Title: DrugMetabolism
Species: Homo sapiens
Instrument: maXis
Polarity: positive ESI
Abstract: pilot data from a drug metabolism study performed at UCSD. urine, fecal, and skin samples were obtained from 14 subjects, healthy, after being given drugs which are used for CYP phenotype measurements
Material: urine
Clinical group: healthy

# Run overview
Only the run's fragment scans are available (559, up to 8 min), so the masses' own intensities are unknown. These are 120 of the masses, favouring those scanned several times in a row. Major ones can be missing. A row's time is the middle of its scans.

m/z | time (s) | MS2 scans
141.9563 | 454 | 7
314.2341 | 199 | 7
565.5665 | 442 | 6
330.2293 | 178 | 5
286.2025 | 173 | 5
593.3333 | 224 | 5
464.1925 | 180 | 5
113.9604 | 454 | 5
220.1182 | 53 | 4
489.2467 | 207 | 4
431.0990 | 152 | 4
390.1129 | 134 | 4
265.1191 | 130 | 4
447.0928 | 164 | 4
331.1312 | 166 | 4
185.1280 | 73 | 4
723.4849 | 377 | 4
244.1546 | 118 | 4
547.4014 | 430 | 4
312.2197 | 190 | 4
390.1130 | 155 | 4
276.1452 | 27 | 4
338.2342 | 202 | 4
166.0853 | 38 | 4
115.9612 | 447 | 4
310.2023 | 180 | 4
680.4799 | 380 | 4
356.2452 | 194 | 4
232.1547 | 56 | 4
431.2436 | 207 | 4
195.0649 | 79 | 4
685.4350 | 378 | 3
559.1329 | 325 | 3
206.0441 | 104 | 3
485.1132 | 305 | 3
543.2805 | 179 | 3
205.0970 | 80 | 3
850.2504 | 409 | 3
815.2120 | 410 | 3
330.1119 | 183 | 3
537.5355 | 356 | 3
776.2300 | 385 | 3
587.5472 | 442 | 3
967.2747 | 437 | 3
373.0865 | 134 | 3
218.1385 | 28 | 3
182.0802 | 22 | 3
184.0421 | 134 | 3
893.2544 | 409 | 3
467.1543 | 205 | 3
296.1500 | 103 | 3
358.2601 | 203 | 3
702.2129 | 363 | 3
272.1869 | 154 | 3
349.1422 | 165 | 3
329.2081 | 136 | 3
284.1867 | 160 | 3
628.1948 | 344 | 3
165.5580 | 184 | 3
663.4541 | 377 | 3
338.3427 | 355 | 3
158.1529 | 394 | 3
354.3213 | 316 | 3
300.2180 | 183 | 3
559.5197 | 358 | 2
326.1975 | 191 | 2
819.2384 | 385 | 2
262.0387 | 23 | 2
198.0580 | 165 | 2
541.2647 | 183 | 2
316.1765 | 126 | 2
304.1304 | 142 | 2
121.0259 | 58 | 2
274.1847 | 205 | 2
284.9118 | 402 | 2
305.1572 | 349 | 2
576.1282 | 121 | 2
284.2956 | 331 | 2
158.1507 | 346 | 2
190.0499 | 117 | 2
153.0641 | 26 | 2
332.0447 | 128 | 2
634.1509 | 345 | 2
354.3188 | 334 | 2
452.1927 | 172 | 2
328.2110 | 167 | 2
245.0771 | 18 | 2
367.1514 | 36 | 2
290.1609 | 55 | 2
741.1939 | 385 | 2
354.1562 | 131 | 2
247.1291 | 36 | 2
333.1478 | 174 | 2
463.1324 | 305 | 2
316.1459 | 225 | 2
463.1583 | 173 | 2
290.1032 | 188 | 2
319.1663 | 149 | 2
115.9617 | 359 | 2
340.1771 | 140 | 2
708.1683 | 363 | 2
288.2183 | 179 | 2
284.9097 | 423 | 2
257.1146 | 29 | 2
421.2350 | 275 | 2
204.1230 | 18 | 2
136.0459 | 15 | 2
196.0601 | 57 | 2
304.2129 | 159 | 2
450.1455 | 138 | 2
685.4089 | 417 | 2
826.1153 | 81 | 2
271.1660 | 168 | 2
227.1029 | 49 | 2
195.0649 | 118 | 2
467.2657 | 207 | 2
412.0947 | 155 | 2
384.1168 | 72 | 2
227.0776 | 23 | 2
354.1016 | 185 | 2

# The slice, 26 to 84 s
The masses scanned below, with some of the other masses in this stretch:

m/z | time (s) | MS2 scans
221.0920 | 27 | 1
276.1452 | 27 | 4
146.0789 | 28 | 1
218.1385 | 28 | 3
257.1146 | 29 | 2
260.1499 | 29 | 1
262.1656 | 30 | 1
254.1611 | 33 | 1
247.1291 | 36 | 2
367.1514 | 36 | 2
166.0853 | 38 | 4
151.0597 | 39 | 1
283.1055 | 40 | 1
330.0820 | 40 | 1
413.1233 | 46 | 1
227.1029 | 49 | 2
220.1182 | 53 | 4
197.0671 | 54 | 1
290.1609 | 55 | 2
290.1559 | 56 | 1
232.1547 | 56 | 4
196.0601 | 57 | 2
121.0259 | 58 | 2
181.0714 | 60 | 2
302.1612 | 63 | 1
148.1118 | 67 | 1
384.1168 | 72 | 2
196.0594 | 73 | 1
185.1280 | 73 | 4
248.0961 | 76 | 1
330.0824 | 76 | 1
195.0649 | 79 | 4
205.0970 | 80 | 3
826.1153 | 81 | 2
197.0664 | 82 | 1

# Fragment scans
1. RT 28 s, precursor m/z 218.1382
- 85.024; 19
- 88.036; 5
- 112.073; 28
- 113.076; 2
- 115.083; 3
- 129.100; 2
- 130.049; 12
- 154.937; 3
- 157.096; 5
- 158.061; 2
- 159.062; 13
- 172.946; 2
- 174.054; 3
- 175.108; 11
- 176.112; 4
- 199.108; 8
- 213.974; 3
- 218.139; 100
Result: Tentative composition C10H20NO4+.

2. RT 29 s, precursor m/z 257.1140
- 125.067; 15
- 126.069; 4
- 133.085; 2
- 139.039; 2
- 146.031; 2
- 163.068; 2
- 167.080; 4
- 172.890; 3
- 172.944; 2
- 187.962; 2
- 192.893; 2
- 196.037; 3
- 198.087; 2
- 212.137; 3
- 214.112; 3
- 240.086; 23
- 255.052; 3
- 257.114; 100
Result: [M+H]+ of C11H16N2O5; best candidate, uncertain: 1-(beta-Ribofuranosyl)-1,4-dihydronicotinamide, NC(=O)C1=CN(C2OC(CO)C(O)C2O)C=CC1. Estimated probability 0.68.
Candidates for C11H16N2O5 [M+H]+, with the chance of each: 68% 1-(beta-Ribofuranosyl)-1,4-dihydronicotinamide, NC(=O)C1=CN(C2OC(CO)C(O)C2O)C=CC1; 32% other
Fragment ions: 257.114: C11H17N2O5+ precursor; 240.086: C11H14NO5+ (NH3 lost); 167.080: C8H11N2O2+ (C3H6O3 lost); 139.039: C7H7O3+; 133.085: C6H13O3+

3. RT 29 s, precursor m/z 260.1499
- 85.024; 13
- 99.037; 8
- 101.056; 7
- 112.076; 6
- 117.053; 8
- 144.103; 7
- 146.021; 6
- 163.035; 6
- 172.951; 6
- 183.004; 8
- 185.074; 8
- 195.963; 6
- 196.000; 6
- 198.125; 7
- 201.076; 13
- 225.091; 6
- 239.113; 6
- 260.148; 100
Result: Tentative composition C12H22NO5+. This scan alone may not settle the call.

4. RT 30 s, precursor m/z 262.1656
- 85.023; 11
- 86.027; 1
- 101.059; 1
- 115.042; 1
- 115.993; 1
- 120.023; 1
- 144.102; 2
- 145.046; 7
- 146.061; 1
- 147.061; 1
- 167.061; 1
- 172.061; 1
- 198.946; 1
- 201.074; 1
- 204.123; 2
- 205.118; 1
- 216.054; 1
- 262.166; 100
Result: Likely formula C12H23NO5 ([M+H]+, ion C12H24NO5+).

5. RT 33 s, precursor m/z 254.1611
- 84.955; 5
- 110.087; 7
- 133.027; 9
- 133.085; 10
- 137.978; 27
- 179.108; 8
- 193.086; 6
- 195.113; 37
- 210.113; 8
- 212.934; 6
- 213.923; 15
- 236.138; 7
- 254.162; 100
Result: Ion formula C11H20N5O2+; adduct and structure open. This scan alone may not settle the call.

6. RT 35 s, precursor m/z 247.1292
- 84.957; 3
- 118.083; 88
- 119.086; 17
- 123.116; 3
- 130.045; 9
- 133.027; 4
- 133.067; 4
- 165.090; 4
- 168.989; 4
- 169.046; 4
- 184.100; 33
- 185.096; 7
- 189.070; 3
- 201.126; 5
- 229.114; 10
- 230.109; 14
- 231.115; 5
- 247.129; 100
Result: Ion formula C10H19N2O5+; adduct and structure open. This scan alone may not settle the call.

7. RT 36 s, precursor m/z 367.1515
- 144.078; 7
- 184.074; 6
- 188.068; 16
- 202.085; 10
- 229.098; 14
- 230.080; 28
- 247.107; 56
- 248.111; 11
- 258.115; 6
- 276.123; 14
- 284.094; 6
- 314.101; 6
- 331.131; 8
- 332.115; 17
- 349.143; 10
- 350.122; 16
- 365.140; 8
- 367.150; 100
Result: Tentative: Tryptophan 2-C-mannoside (C17H22N2O7, [M+H]+), C(N)(Cc1c(C2OC(CO)C(O)C(O)C2O)[nH]c2ccccc12)C(=O)O, or a close isomer.
Fragment ions: 367.150: C17H23N2O7+ precursor; 350.122: C17H20NO7+ (NH3 lost); 332.115: C17H18NO6+ (H2O + NH3 lost); 331.131: C17H19N2O5+ (2 H2O lost); 247.107: C13H15N2O3+; 230.080: C13H12NO3+; 229.098: C13H13N2O2+

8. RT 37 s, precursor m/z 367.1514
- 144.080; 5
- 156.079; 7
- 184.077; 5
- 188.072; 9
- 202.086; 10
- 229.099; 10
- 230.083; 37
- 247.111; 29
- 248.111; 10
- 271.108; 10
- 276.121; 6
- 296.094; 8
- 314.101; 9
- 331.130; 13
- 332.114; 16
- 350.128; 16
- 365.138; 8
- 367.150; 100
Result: [M+H]+ of C17H22N2O7; a weak lead is Tryptophan 2-C-mannoside, NC(Cc1c(C2OC(CO)C(O)C(O)C2O)[nH]c2ccccc12)C(=O)O or something close to it. Estimated probability 0.67.
Candidates for C17H22N2O7 [M+H]+, with the chance of each: 41% Tryptophan 2-C-mannoside, NC(Cc1c(C2OC(CO)C(O)C(O)C2O)[nH]c2ccccc12)C(=O)O; 9% O=C(O)C1Cc2c([nH]c3ccccc23)C(C(O)C(O)C(O)C(O)CO)N1; 50% other
Fragment ions: 367.150: C17H23N2O7+ precursor; 332.114: C17H18NO6+ (H2O + NH3 lost); 331.130: C17H19N2O5+ (2 H2O lost); 314.101: C17H16NO5+ (2 H2O + NH3 lost); 276.121: C15H18NO4+ (C2H5NO3 lost); 271.108: C15H15N2O3+; 248.111: C10H18NO6+; 202.086: C12H12NO2+; 188.072: C11H10NO2+; 156.079: C11H10N+; 144.080: C10H10N+

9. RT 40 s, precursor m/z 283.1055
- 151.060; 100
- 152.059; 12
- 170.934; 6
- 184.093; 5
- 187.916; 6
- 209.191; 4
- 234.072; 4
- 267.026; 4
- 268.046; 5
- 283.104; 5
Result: Ion formula C11H15N4O5+; adduct and structure open. This scan alone may not settle the call. Estimated probability 0.91.
Fragment ions: 283.104: C11H15N4O5+ precursor; 151.060: C6H7N4O+

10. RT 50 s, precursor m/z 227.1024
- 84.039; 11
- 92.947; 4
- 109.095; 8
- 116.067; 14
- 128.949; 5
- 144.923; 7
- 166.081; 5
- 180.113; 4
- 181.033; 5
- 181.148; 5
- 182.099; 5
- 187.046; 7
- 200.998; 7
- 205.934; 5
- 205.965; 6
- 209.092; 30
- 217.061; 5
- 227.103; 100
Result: Ion formula C10H15N2O4+; adduct and structure open. This scan alone may not settle the call.

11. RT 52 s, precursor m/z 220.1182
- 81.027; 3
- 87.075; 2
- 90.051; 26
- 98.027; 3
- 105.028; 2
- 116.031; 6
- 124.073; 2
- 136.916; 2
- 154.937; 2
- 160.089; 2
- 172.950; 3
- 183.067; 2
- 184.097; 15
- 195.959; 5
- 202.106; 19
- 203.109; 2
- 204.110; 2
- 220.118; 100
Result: Ion formula C9H18NO5+; adduct and structure open. This scan alone may not settle the call.

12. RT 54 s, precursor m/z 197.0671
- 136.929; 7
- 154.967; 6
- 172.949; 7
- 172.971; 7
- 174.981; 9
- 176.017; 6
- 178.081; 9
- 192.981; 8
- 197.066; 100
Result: Ion formula C7H9N4O3+; adduct and structure open. This scan alone may not settle the call.

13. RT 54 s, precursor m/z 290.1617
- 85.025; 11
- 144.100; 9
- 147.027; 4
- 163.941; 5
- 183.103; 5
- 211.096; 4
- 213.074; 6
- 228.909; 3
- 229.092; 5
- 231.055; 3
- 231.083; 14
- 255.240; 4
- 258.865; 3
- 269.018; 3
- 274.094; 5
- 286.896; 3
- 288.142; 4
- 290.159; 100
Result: Ion formula C13H24NO6+; adduct and structure open. This scan alone may not settle the call.

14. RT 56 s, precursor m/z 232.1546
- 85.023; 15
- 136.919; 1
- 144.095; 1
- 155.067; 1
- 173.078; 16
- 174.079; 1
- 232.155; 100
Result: Ion formula C11H22NO4+; adduct and structure open. Estimated probability 1.00. Class: Fatty Acyls.
Fragment ions: 232.155: C11H22NO4+ precursor; 173.078: C8H13O4+ (C3H9N lost)

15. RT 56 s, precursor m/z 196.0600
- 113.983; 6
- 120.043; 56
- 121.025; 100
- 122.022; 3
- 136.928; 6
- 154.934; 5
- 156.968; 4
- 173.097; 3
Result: Ion formula C9H10NO4+; adduct and structure open. This scan alone may not settle the call. Some main peaks are unassigned, so the spectrum may be mixed.

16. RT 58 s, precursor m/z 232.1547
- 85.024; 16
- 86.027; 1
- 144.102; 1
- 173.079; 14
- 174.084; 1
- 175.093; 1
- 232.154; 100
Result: CAR 4:0, C11H21NO4, [M+H]+ (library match).
Fragment ions: 232.154: C11H22NO4+ precursor; 173.079: C8H13O4+ (C3H9N lost); 144.102: C7H14NO2+ (C4H8O2 lost)

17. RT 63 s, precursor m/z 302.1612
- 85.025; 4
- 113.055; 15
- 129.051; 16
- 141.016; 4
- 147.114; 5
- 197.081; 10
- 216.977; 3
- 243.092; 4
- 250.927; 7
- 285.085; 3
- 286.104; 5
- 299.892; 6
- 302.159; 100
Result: Tentative composition C14H24NO6+. This scan alone may not settle the call.

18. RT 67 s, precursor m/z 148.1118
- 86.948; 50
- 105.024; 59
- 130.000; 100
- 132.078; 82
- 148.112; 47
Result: Tentative composition C10H14N+. Some main peaks are unassigned, so the spectrum may be mixed.

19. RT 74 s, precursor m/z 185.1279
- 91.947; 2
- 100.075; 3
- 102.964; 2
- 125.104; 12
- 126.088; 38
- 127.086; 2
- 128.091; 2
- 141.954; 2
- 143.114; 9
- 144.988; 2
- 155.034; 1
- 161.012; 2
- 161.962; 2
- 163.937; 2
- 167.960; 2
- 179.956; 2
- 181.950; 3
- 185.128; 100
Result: Ion formula C9H17N2O2+; adduct and structure open. This scan alone may not settle the call.

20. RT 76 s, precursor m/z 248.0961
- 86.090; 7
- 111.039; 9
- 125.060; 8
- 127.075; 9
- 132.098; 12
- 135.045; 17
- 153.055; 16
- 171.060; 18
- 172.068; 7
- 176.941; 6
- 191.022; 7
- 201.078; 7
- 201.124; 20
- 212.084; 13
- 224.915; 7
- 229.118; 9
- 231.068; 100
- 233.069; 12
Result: Tentative composition C10H18NO4S+. This scan alone may not settle the call. Estimated probability 0.84.
Fragment ions: 231.068: C10H15O4S+ (NH3 lost); 153.055: C8H9O3+; 135.045: C8H7O2+; 127.075: C7H11O2+; 125.060: C7H9O2+

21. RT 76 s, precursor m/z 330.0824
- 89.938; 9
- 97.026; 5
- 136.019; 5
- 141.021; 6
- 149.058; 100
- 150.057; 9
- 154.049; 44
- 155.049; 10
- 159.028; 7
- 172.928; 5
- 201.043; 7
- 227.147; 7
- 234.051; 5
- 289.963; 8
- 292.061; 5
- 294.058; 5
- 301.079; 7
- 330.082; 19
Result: Tentative composition C13H16NO9+. This scan alone may not settle the call. Estimated probability 0.76.
Fragment ions: 330.082: C13H16NO9+ precursor; 294.058: C13H12NO7+ (2 H2O lost); 159.028: C6H7O5+; 155.049: C11H7O+; 154.049: C7H8NO3+; 149.058: C9H9O2+

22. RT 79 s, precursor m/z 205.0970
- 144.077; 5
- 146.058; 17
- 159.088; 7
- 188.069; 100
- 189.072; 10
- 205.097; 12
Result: [M+H]+ of Tryptophan (C11H12N2O2); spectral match. NC(Cc1c[nH]c2ccccc12)C(=O)O Alternative with the same formula: O=C(O)CNCc1c[nH]c2ccccc12.
Fragment ions: 205.097: C11H13N2O2+ precursor; 188.069: C11H10NO2+ (NH3 lost); 146.058: C9H8NO+ (C2H5NO lost)

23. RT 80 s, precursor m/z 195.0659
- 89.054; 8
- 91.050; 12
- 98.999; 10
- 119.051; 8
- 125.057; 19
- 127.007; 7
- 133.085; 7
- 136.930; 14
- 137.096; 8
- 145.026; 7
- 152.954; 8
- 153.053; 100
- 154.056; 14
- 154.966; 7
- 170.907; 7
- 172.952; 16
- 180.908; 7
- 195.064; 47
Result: Likely formula C10H10O4 ([M+H]+, ion C10H11O4+). Estimated probability 0.81.
Candidates for C10H10O4 [M+H]+, with the chance of each: 27% Vanillin acetate, COc1cc(C=O)ccc1OC(C)=O; 73% other
Fragment ions: 195.064: C10H11O4+ precursor; 153.053: C8H9O3+ (C2H2O lost)

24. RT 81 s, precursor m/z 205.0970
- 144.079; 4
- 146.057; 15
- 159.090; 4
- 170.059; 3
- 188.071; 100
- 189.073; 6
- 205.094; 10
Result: Putatively Tryptophan (C11H12N2O2, [M+H]+): NC(Cc1c[nH]c2ccccc12)C(=O)O Ambiguous: O=C(O)CNCc1c[nH]c2ccccc12 fits too.
Fragment ions: 205.094: C11H13N2O2+ precursor; 188.071: C11H10NO2+ (NH3 lost); 170.059: C11H8NO+ (H2O + NH3 lost); 159.090: C10H11N2+ (CH2O2 lost); 144.079: C10H10N+ (CH3NO2 lost)

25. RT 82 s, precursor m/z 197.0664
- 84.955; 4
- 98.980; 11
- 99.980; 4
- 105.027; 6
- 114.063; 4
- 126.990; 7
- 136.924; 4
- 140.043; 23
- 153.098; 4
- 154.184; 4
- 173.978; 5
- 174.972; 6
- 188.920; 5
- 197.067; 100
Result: Ion formula C7H9N4O3+; adduct and structure open. This scan alone may not settle the call.

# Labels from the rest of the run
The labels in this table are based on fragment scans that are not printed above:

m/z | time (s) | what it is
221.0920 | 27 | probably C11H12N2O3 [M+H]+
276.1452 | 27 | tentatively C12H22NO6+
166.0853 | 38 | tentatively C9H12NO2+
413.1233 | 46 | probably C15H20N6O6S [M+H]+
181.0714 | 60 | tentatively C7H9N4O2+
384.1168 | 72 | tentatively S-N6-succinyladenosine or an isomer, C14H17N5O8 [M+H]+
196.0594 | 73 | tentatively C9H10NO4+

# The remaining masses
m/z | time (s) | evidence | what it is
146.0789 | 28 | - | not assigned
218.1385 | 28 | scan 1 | tentatively C10H20NO4+
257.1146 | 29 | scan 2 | tentatively 1-(beta-Ribofuranosyl)-1,4-dihydronicotinamide, C11H16N2O5 [M+H]+
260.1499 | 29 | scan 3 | tentatively C12H22NO5+
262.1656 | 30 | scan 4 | probably C12H23NO5 [M+H]+
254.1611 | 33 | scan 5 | probably C11H20N5O2+
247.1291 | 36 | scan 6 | probably C10H19N2O5+
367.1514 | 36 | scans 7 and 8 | tentatively Tryptophan 2-C-mannoside or an isomer, C17H22N2O7 [M+H]+
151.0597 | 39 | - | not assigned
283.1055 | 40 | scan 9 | probably C11H15N4O5+
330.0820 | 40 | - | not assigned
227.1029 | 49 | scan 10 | probably C10H15N2O4+
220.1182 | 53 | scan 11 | probably C9H18NO5+
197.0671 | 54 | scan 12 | probably C7H9N4O3+
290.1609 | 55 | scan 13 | probably C13H24NO6+
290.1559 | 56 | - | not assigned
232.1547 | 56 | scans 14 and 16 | putatively CAR 4:0, C11H21NO4 [M+H]+
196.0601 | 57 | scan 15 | probably C9H10NO4+ (the spectrum may be mixed)
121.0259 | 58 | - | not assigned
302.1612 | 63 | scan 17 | tentatively C14H24NO6+
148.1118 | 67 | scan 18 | tentatively C10H14N+ (the spectrum may be mixed)
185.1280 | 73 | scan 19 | probably C9H17N2O2+
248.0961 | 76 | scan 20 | tentatively C10H18NO4S+
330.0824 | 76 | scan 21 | tentatively C13H16NO9+
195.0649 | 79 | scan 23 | probably C10H10O4 [M+H]+
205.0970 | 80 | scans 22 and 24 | putatively Tryptophan or an isomer, C11H12N2O2 [M+H]+
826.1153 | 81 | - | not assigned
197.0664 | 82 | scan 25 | probably C7H9N4O3+